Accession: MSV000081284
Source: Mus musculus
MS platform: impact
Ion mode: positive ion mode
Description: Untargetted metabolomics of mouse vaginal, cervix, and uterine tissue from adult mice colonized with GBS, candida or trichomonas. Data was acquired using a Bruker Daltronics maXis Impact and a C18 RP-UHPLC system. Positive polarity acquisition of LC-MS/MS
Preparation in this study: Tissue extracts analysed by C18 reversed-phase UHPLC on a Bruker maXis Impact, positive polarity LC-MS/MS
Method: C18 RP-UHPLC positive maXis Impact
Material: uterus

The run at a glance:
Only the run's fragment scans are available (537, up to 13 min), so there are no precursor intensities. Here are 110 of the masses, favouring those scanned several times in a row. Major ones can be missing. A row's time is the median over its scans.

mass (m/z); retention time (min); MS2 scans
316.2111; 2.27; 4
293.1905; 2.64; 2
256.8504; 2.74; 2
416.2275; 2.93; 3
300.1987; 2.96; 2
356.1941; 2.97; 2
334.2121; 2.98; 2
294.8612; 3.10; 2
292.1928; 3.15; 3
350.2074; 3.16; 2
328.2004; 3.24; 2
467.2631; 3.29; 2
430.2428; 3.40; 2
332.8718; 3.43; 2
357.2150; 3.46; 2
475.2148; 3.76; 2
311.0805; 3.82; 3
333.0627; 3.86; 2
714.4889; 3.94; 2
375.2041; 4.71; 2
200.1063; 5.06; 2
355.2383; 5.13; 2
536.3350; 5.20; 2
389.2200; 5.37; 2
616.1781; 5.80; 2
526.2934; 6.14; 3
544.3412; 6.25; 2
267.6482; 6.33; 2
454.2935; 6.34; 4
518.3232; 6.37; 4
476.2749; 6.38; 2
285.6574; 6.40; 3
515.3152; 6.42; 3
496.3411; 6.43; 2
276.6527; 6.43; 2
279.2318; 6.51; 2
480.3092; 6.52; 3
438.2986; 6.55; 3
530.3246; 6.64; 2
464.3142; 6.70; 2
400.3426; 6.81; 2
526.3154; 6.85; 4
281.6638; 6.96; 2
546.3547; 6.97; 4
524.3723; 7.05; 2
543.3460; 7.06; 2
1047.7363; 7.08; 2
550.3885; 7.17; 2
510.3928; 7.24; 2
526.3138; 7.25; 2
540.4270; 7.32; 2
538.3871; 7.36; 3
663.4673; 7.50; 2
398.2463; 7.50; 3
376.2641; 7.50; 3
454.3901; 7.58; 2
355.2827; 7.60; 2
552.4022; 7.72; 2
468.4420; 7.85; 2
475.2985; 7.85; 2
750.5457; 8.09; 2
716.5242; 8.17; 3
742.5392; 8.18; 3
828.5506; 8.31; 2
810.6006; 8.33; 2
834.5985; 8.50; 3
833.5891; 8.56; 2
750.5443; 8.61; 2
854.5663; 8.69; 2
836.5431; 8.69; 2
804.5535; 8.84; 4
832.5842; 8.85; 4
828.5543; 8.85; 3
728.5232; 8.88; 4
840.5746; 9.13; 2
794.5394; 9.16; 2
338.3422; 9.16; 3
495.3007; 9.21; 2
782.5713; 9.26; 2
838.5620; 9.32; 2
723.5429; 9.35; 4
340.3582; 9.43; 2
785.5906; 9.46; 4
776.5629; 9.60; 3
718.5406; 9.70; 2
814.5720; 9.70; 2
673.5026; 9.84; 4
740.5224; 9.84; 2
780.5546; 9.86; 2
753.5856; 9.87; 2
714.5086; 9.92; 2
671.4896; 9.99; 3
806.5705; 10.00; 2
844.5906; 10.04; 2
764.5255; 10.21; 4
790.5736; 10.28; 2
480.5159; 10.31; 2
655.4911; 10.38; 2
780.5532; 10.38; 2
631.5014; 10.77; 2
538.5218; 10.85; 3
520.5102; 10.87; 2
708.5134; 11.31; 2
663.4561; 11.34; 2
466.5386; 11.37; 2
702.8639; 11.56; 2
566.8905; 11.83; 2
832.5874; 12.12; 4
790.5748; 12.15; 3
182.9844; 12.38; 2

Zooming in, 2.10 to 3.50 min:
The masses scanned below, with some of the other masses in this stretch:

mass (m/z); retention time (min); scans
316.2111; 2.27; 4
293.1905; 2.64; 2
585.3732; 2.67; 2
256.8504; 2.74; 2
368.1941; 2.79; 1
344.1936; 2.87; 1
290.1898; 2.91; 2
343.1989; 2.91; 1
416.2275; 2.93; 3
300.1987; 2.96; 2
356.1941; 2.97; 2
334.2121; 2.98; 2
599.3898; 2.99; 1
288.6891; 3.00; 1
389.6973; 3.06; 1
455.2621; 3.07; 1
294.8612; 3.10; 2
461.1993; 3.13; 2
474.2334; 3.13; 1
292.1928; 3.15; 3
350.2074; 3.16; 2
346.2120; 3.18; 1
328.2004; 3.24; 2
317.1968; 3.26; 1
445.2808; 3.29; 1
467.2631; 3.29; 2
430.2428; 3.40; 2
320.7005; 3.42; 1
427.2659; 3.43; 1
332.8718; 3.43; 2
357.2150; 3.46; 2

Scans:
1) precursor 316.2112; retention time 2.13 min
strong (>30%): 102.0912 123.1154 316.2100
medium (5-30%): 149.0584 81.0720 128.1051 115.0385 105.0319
Ion C16H30NO5+, likely [M+H]+ of C16H29NO5; structure open. This scan alone may not settle the call. (p = 0.80).
Annotated peaks: 102.0912 = C5H12NO+; 115.0385 = C5H7O3+; 149.0584 = C9H9O2+; 316.2100 = C16H30NO5+ precursor
Possible structures for C16H29NO5 [M+H]+ (probability): 9% COC(=O)CCC(=O)OCCN1C(C)(C)CC(O)CC1(C)C; 3% CC1(C)CC(OC(=O)CCCC(=O)O)CC(C)(C)N1CCO (in silico); 88% other

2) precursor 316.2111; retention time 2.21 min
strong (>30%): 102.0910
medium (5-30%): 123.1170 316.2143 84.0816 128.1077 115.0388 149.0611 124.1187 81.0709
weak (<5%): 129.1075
Ion C16H30NO5+, likely [M+H]+ of C16H29NO5; structure open. (p = 0.90). Class: Fatty Acyls.
Annotated peaks: 84.0816 = C5H10N+; 102.0910 = C5H12NO+; 115.0388 = C5H7O3+; 123.1170 = C9H15+ (loss of C7H15NO5); 128.1077 = C7H14NO+ (loss of C9H16O4); 316.2143 = C16H30NO5+ precursor
Possible structures for C16H29NO5 [M+H]+ (probability): 11% COC(=O)CCC(=O)OCCN1C(C)(C)CC(O)CC1(C)C; 3% CC1(C)CC(OC(=O)CCCC(=O)O)CC(C)(C)N1CCO (in silico); 3% COC(=O)CCC(=O)OC1CC(C)(C)N(CCO)C(C)(C)C1 (in silico); 83% other

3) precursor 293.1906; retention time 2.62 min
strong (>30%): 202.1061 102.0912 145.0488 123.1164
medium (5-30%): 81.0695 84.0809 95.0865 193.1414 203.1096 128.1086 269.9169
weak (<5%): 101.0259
By mass alone: 123.1164 C9H15+, 102.0912 C5H12NO+, 84.0809 C5H10N+, 81.0695 C6H9+. No confident formula. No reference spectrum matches.

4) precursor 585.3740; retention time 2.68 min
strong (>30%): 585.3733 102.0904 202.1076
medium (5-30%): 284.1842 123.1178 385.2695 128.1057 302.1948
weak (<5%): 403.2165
Ion formula probably C30H53N2O9+. This scan alone may not settle the call. (p = 0.73).
Annotated peaks: 102.0904 = C5H12NO+; 202.1076 = C9H16NO4+; 284.1842 = C15H26NO4+; 302.1948 = C15H28NO5+; 385.2695 = C20H37N2O5+; 585.3733 = C30H53N2O9+ precursor

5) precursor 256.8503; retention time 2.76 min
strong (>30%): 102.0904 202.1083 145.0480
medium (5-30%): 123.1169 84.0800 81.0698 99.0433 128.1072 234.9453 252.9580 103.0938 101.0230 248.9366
No confident formula. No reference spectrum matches.

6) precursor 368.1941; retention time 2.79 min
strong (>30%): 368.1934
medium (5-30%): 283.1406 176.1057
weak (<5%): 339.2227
Ion formula probably C19H27N3NaO3+. (p = 0.61).
Annotated peaks: 176.1057 = C11H14NO+ (loss of C8H13N2NaO2); 283.1406 = C15H20N2NaO2+ (loss of C4H7NO); 368.1934 = C19H27N3NaO3+ precursor

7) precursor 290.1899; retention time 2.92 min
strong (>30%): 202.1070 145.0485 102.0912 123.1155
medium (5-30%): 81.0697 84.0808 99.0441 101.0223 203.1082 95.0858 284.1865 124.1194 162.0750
By mass alone: 102.0912 C5H12NO+, 99.0441 C5H7O2+, 95.0858 C7H11+, 84.0808 C5H10N+, 81.0697 C6H9+. No confident formula. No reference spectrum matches.

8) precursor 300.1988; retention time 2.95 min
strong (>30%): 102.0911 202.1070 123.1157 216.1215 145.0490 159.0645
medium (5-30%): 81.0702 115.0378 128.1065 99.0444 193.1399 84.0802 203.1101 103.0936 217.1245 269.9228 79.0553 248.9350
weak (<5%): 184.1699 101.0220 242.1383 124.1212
Probably not a sample metabolite as such: magnesium adduct ion, MgC12H31NO4Na+. (p = 0.56)

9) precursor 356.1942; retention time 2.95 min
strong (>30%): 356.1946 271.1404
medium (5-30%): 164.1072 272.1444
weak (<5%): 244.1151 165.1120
Ion C18H27N3NaO3+, likely [M+Na]+ of C18H27N3O3; structure open. Another ion of the same compound would help confirm this. (p = 0.85).
Annotated peaks: 164.1072 = C10H14NO+ (loss of C8H13N2NaO2); 271.1404 = C14H20N2NaO2+ (loss of C4H7NO); 356.1946 = C18H27N3NaO3+ precursor

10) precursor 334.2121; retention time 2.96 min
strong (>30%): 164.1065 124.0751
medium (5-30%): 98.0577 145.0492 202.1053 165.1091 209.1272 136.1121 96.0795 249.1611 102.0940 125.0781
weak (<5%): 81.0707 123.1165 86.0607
Comes out with scan 9, and the two masses fit one molecule, C18H27N3O3, as [M+Na]+ there and [M+H]+ here. That would make the ion C18H28N3O3+.
Annotated peaks: 81.0707 = C6H9+; 86.0607 = C4H8NO+; 123.1165 = C9H15+; 124.0751 = C7H10NO+; 136.1121 = C9H14N+ (loss of C9H14N2O3); 164.1065 = C10H14NO+ (loss of C8H14N2O2); 209.1272 = C11H17N2O2+ (loss of C7H11NO)
Possible structures for C18H27N3O3 [M+H]+ (probability): 7% O=C1CCCN1C=CCC(CCN1CCCC1=O)N1CCCC1=O (in silico); 3% O=C1CCCN1C1CC(N2CCCC2=O)CC(N2CCCC2=O)C1 (in silico); 90% other

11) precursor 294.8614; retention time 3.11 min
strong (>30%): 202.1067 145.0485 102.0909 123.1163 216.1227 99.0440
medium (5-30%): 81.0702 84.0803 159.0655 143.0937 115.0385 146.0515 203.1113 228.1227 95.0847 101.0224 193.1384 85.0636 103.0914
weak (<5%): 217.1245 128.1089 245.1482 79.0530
By mass alone: 84.0803 C5H10N+, 81.0702 C6H9+. No confident formula. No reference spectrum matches.

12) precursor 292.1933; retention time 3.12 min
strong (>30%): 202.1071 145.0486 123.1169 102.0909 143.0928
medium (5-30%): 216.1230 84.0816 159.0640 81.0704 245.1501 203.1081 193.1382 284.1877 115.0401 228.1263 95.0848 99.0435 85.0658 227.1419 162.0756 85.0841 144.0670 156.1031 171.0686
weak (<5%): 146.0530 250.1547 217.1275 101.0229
By mass alone: 81.0704 C6H9+. No confident formula. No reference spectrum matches.

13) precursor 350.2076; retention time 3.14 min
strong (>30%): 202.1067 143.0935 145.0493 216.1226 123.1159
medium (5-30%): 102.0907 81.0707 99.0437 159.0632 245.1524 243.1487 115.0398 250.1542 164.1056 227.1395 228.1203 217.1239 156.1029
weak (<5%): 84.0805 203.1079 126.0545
Ion C18H28N3O4+, likely [M+H]+ of C18H27N3O4; structure open. This scan alone may not settle the call. (p = 0.74).
Annotated peaks: 81.0707 = C6H9+; 84.0805 = C5H10N+; 99.0437 = C5H7O2+; 102.0907 = C5H12NO+; 123.1159 = C9H15+; 126.0545 = C6H8NO2+; 145.0493 = C6H9O4+; 202.1067 = C9H16NO4+ (loss of C9H12N2); 216.1226 = C10H18NO4+ (loss of C8H10N2); 227.1395 = C11H19N2O3+ (loss of C7H9NO); 243.1487 = C15H19N2O+ (loss of C3H9NO3); 245.1524 = C16H21O2+ (loss of C2H7N3O2); 250.1542 = C13H20N3O2+ (loss of C5H8O2)
Possible structures for C18H27N3O4 [M+H]+ (probability): 6% Leu-Ala-Phe, CC(C)CC(N)C(=O)NC(C)C(=O)NC(Cc1ccccc1)C(=O)O; 6% Phe-Ala-Ile, CCC(C)C(NC(=O)C(C)NC(=O)C(N)Cc1ccccc1)C(=O)O; 4% Phe-Ile-Ala, CCC(C)C(NC(=O)C(N)Cc1ccccc1)C(=O)NC(C)C(=O)O; 4% Ala-Phe-Leu, CC(C)CC(NC(=O)C(Cc1ccccc1)NC(=O)C(C)N)C(=O)O; 4% Phe-Leu-Ala, CC(C)CC(NC(=O)C(N)Cc1ccccc1)C(=O)NC(C)C(=O)O; 76% other

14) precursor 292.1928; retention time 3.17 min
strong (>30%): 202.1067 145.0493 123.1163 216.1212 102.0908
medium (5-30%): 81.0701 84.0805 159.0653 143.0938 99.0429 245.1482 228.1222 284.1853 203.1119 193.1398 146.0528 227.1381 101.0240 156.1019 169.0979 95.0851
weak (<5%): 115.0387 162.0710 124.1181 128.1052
By mass alone: 101.0240 C4H5O3+, 84.0805 C5H10N+, 81.0701 C6H9+. No confident formula. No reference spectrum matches.

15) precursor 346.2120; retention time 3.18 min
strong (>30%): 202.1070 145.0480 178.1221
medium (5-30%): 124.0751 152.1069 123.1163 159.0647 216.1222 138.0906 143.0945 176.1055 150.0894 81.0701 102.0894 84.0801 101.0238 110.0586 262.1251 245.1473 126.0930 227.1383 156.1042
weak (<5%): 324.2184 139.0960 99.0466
By mass alone: 152.1069 C9H14NO+, 123.1163 C9H15+, 101.0238 C4H5O3+, 84.0801 C5H10N+, 81.0701 C6H9+. No confident formula. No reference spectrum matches.

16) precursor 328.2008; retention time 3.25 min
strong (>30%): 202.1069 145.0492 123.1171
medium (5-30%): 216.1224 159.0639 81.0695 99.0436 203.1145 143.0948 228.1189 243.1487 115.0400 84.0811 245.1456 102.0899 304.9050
By mass alone: 123.1171 C9H15+, 84.0811 C5H10N+, 81.0695 C6H9+. No confident formula. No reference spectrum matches.

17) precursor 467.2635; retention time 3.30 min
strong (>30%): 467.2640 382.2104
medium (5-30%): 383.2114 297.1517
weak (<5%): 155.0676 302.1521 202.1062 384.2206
Ion formula probably C24H36N4NaO4+. (p = 0.56).
Annotated peaks: 155.0676 = C6H12NaO3+; 202.1062 = C9H16NO4+; 297.1517 = C11H22N4NaO4+ (loss of C13H14); 467.2640 = C24H36N4NaO4+ precursor
Possible structures for C24H36N4O4 [M+Na]+ (probability): 7% CCCNC(=O)N(C)CC1Oc2ncc(C3=CCCC3)cc2C(=O)N(C(C)CO)CC1C; 4% CC(C)NC(=O)N1CCC(CC(=O)O)C(CCN2CC3CC(C2)c2cccc(=O)n2C3)C1; 89% other

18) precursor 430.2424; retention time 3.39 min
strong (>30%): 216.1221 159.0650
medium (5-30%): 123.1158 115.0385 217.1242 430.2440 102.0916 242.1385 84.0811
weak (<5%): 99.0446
Likely COC(=O)CCC(=O)OCCN1C(C)(C)CC(OC(=O)CCC(=O)OC)CC1(C)C (C21H35NO8, [M+H]+). (p = 0.78). Class: Carboxylic acids and derivatives.
Annotated peaks: 84.0811 = C5H10N+ tetrahydropyridinium (piperidine type); 99.0446 = C5H7O2+; 102.0916 = C5H12NO+; 115.0385 = C5H7O3+ (piece *C(=O)CCC(=O)OC); 123.1158 = C9H15+; 159.0650 = C7H11O4+ (piece *CCOC(=O)CCC(=O)OC); 216.1221 = C10H18NO4+; 242.1385 = C12H20NO4+ (loss of C9H16O4); 430.2440 = C21H36NO8+ precursor
Possible structures for C21H35NO8 [M+H]+ (probability): 78% COC(=O)CCC(=O)OCCN1C(C)(C)CC(OC(=O)CCC(=O)OC)CC1(C)C; 22% other

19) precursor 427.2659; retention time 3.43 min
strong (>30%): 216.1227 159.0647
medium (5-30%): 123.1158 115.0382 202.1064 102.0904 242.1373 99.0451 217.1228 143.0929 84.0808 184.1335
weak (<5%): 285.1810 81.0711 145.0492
By mass alone: 123.1158 C9H15+, 115.0382 C5H7O3+, 84.0808 C5H10N+. Tentative formulas, best first: C18H39N2O9+ 0.11. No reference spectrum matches.

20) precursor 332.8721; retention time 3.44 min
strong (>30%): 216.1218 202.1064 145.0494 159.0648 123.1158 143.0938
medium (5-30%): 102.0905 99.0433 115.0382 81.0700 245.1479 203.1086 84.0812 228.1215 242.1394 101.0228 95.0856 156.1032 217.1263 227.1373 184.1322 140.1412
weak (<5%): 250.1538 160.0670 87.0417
By mass alone: 123.1158 C9H15+, 115.0382 C5H7O3+, 101.0228 C4H5O3+, 95.0856 C7H11+, 84.0812 C5H10N+, 81.0700 C6H9+. No confident formula. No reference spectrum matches.

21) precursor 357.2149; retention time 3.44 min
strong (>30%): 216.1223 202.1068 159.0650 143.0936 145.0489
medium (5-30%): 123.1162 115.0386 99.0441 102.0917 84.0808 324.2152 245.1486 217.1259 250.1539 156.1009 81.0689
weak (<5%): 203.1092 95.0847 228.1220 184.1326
Probably not a sample metabolite as such: magnesium adduct ion, MgC17H34N2O2Cl+. (p = 0.51)

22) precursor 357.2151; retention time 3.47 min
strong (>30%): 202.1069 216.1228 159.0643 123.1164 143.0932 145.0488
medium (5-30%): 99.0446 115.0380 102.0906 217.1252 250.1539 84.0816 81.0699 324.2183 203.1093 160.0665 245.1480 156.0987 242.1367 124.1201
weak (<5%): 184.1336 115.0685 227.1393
Probably not a sample metabolite as such: magnesium adduct ion, MgC17H34N2O2Cl+. (p = 0.51)

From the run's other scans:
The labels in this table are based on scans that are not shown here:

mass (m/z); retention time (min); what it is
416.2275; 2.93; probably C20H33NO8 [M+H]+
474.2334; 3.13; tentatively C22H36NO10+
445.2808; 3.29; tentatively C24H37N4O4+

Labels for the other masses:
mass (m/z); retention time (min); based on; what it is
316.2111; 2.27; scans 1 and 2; probably C16H29NO5 [M+H]+
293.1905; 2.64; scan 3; no label
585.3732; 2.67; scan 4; tentatively C30H53N2O9+
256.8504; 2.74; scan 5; no label
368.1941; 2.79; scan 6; tentatively C19H27N3NaO3+
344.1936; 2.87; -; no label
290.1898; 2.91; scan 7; no label
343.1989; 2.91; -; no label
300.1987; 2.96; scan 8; probably a magnesium adduct ion
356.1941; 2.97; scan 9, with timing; probably [M+Na]+ of the molecule that gives 334.2121 (C18H27N3O3)
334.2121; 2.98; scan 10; probably C18H27N3O3 [M+H]+
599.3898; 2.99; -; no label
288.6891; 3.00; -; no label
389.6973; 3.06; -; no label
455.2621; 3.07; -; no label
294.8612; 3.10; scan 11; no label
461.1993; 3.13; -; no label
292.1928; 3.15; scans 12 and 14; no label
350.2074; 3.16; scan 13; probably C18H27N3O4 [M+H]+
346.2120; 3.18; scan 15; no label
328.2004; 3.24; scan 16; no label
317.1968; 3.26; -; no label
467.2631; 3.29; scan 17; tentatively C24H36N4NaO4+
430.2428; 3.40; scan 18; likely COC(=O)CCC(=O)OCCN1C(C)(C)CC(OC(=O)CCC(=O)OC)CC1(C)C, C21H35NO8 [M+H]+, usually a lab contaminant
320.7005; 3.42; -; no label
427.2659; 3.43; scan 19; no label
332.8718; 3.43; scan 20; no label
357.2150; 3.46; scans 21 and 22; probably a magnesium adduct ion

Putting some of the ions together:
- At 2.98 min, 2 masses probably come from one molecule, C18H27N3O3: 334.2121 [M+H]+ and 356.1941 [M+Na]+.